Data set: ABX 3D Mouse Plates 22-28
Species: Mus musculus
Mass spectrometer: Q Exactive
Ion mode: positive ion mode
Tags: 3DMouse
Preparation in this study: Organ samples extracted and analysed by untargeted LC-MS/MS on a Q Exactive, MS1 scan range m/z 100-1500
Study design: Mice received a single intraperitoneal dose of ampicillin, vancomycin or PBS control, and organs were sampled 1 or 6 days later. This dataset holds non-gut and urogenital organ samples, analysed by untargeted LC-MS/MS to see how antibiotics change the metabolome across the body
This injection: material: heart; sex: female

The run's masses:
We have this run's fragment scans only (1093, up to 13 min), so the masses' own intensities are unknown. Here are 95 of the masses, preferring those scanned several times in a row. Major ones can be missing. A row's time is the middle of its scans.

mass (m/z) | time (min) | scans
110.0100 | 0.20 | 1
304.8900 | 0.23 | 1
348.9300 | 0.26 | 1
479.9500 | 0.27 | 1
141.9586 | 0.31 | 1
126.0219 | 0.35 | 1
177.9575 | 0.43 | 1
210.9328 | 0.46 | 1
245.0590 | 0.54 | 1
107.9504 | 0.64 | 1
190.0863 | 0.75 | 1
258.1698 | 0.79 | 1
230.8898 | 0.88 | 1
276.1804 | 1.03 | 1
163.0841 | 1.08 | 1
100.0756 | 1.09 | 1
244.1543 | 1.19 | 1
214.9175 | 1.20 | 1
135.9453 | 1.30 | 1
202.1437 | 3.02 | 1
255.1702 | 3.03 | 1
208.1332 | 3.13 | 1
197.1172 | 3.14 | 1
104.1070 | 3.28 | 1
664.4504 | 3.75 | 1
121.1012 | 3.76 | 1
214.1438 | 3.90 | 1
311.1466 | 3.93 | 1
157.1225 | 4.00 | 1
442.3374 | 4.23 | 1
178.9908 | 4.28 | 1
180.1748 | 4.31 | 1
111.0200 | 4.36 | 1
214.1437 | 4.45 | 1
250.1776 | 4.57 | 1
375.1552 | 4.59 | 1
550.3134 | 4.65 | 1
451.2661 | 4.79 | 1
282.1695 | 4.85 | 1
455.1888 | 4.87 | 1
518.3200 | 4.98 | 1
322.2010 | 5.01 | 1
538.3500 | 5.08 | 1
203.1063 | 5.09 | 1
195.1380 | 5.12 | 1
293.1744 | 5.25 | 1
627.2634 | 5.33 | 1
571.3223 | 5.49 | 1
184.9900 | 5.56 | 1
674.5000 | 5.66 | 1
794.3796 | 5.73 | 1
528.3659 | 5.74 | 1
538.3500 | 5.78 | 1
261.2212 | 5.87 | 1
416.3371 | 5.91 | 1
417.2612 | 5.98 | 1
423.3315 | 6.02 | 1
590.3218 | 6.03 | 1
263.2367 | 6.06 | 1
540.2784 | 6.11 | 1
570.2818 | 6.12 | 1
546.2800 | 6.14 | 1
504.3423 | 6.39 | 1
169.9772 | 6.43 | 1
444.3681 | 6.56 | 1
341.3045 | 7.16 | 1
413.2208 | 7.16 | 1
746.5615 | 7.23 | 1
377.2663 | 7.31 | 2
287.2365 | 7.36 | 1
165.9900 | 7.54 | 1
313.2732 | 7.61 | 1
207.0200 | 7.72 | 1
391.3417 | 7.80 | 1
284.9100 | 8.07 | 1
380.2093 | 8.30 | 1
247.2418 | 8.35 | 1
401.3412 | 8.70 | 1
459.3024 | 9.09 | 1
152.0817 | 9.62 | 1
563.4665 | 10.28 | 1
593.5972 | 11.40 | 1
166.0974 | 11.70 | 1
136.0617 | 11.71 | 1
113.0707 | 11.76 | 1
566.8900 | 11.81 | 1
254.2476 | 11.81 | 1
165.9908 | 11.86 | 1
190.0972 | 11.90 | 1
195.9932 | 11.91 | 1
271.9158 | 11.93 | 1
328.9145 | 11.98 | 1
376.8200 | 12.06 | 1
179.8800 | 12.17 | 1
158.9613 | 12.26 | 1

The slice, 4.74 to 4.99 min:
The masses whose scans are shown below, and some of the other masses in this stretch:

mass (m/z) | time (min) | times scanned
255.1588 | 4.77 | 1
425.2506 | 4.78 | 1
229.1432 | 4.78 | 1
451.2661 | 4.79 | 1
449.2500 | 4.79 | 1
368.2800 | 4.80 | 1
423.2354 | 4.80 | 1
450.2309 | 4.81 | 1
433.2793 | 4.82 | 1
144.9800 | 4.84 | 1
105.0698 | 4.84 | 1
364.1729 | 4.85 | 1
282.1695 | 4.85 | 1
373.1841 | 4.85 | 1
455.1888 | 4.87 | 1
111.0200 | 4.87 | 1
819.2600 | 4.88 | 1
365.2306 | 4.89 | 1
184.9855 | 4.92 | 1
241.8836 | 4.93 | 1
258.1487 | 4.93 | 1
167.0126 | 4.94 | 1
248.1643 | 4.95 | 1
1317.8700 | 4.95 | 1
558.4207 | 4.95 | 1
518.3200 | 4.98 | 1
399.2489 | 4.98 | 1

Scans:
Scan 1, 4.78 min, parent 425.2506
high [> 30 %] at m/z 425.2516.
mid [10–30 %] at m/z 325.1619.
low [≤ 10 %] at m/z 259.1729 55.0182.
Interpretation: Ion formula probably C21H38NaO7+. Estimated probability 0.77.
Peaks: 55.0182 C3H3O+ | 325.1619 C15H26NaO6+ | 425.2516 C21H38NaO7+ (precursor)

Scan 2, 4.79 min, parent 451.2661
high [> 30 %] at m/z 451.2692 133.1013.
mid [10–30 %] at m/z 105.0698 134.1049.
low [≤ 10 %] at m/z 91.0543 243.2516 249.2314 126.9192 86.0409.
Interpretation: Ion formula probably C23H40NaO7+. Another ion of the same compound would help confirm this. Estimated probability 0.73.
Peaks: 91.0543 C7H7+ | 105.0698 C8H9+ | 133.1013 C10H13+ | 451.2692 C23H40NaO7+ (precursor)

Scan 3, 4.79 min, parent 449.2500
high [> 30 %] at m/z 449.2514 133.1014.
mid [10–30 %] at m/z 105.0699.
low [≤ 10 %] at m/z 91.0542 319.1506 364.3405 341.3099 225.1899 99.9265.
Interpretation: Ion formula probably C23H38NaO7+. This scan alone may not settle the call. Estimated probability 0.69.
Peaks: 91.0542 C7H7+ | 105.0699 C8H9+ | 133.1014 C10H13+ | 319.1506 C16H24NaO5+ | 449.2514 C23H38NaO7+ (precursor)

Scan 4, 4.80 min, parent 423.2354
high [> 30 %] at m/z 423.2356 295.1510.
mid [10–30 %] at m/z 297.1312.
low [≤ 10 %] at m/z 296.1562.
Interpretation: Ion formula probably C21H36NaO7+. Estimated probability 0.82.
Peaks: 295.1510 C14H24NaO5+ | 297.1312 C13H22NaO6+ | 423.2356 C21H36NaO7+ (precursor)

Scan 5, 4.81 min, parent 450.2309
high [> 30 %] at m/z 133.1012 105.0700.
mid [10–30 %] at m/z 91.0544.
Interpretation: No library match. Formula: undetermined. Low-mass fragments fit 133.1012 C10H13+, 105.0700 C8H9+, 91.0544 C7H7+. Commonly read as 91.0544 (benzyl or tropylium), though other structures fit.

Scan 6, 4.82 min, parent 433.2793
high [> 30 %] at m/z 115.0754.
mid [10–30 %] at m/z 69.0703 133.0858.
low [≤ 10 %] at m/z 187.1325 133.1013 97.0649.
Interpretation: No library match. Tentative formulas, best first: C22H41O8+ 0.85. If right, neutral C22H40O8, [M+H]+. If C22H41O8+: peaks explained: 187.1325 C10H19O3+, 133.1013 C10H13+, 133.0858 C6H13O3+, 115.0754 C6H11O2+, 97.0649 C6H9O+, 69.0703 C5H9+.

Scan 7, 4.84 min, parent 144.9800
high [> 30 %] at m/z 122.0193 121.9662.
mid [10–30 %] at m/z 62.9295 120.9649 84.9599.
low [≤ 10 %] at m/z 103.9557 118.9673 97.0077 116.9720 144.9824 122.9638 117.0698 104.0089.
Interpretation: Reads as inorganic or metal-containing ion. Estimated probability 0.80.

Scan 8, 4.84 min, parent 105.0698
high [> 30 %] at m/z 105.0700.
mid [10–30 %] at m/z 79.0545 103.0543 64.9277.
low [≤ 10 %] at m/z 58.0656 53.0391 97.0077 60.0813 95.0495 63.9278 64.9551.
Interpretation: The ion is C8H9+. This scan alone may not settle the call.

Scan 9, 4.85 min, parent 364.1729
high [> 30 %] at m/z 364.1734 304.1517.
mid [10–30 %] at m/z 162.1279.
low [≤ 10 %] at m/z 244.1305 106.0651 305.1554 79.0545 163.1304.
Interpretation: Ion formula probably C17H27NNaO6+. Estimated probability 0.71.
Peaks: 79.0545 C6H7+ | 106.0651 C7H8N+ | 162.1279 C11H16N+ | 244.1305 C13H19NNaO2+ | 304.1517 C15H23NNaO4+ | 364.1734 C17H27NNaO6+ (precursor)

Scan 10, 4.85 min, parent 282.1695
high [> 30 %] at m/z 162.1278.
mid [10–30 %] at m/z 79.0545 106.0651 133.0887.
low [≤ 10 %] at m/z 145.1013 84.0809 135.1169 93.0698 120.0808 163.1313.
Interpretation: Likely formula C15H23NO4 ([M+H]+, ion C15H24NO4+). Estimated probability 0.86. Class: Carboxylic acids and derivatives.
Peaks: 79.0545 C6H7+ | 84.0809 C5H10N+ | 93.0698 C7H9+ | 106.0651 C7H8N+ | 120.0808 C8H10N+ | 135.1169 C10H15+ | 145.1013 C11H13+ | 162.1278 C11H16N+

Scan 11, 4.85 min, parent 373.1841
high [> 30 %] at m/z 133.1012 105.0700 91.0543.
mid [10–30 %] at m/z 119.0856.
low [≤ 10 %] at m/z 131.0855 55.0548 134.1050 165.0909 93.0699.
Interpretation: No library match. Formula: undetermined. Low-mass fragments fit 133.1012 C10H13+, 131.0855 C10H11+, 119.0856 C9H11+, 105.0700 C8H9+, 91.0543 C7H7+, 55.0548 C4H7+. Commonly read as 91.0543 (benzyl or tropylium), though other structures fit.

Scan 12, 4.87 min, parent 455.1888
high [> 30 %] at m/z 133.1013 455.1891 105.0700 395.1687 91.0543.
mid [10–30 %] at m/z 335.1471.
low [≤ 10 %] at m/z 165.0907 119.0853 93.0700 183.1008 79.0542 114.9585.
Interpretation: Likely formula C20H32O10 ([M+Na]+, ion C20H32NaO10+). Estimated probability 0.74.
Peaks: 79.0542 C6H7+ | 91.0543 C7H7+ | 93.0700 C7H9+ | 105.0700 C8H9+ | 119.0853 C9H11+ | 133.1013 C10H13+ | 165.0907 C10H13O2+ | 183.1008 C10H15O3+ | 335.1471 C16H24NaO6+ | 395.1687 C18H28NaO8+ | 455.1891 C20H32NaO10+ (precursor)

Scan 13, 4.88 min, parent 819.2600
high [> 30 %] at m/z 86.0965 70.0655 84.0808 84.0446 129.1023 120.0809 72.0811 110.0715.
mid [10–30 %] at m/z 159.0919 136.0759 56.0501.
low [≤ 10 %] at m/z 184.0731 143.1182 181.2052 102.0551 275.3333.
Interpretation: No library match. Formula: undetermined. Low-mass fragments fit 159.0919 C10H11N2+, 143.1182 C7H15N2O+, 136.0759 C8H10NO+, 129.1023 C6H13N2O+, 120.0809 C8H10N+, 110.0715 C5H8N3+, 102.0551 C4H8NO2+, 86.0965 C5H12N+, 84.0808 C5H10N+, 84.0446 C4H6NO+, 72.0811 C4H10N+, 70.0655 C4H8N+, 56.0501 C3H6N+. Commonly read as 120.0809 (phenylalanine immonium), 110.0715 (histidine immonium), 84.0808 (lysine or pipecolate immonium), though other structures fit.

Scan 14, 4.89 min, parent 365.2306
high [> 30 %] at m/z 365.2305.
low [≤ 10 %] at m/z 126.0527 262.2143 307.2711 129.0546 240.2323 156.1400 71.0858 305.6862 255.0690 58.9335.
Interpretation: Ion formula probably C21H33O5+. This scan alone may not settle the call.

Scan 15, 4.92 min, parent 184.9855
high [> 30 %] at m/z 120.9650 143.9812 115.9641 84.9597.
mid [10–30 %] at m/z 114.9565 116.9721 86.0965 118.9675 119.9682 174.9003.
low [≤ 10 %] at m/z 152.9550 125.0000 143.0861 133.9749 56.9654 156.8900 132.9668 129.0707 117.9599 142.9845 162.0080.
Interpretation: Reads as inorganic or metal-containing ion. Estimated probability 0.80.

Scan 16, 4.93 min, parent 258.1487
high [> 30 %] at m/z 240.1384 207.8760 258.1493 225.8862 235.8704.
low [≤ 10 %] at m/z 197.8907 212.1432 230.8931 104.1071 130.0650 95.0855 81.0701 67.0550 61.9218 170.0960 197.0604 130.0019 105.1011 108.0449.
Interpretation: Ion formula probably C16H20NO2+. Much of the strong signal is not assigned to this ion.

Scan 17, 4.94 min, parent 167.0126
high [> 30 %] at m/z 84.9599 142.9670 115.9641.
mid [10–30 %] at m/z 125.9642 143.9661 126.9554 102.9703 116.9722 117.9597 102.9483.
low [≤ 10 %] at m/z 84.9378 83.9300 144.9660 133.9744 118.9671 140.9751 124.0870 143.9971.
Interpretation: Reads as inorganic or metal-containing ion. Estimated probability 0.80.

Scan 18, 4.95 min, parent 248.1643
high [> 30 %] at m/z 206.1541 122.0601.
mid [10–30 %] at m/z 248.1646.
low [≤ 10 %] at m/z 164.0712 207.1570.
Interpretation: Likely formula C15H21NO2 ([M+H]+, ion C15H22NO2+). Estimated probability 0.87.
Peaks: 122.0601 C7H8NO+ | 164.0712 C9H10NO2+ | 206.1541 C13H20NO+ | 248.1646 C15H22NO2+ (precursor)

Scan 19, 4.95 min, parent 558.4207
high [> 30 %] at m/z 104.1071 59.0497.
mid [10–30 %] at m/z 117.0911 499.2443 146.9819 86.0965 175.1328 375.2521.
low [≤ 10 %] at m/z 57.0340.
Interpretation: The ion is C27H60NO10+. Estimated probability 0.96. Class: Organooxygen compounds.
Peaks: 57.0340 C3H5O+ | 59.0497 C3H7O+ | 117.0911 C6H13O2+ | 175.1328 C9H19O3+

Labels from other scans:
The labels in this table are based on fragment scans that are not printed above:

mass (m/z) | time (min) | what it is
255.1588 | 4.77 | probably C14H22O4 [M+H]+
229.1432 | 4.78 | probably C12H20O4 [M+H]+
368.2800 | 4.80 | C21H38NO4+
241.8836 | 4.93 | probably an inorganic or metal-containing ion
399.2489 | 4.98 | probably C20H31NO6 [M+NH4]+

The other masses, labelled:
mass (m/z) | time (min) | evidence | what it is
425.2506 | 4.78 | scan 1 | tentatively C21H38NaO7+
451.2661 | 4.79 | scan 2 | tentatively C23H40NaO7+
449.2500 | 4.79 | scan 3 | tentatively C23H38NaO7+
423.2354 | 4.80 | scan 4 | tentatively C21H36NaO7+
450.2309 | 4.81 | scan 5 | not assigned
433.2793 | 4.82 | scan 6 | not assigned
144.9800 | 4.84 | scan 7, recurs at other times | probably an inorganic or metal-containing ion (perhaps background, or a peak's tail)
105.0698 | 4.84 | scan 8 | probably C8H9+
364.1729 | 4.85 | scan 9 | tentatively C17H27NNaO6+
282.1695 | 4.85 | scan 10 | probably C15H23NO4 [M+H]+
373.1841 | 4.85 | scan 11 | not assigned
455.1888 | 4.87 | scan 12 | probably C20H32O10 [M+Na]+
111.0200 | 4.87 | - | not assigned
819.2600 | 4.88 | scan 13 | not assigned
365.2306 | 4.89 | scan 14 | tentatively C21H33O5+
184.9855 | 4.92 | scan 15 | probably an inorganic or metal-containing ion
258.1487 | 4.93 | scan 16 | tentatively C16H20NO2+ (the spectrum may be mixed)
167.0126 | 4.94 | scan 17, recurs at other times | probably an inorganic or metal-containing ion (perhaps background, or a peak's tail)
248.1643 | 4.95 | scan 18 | probably C15H21NO2 [M+H]+
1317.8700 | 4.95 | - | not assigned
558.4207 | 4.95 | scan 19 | C27H60NO10+
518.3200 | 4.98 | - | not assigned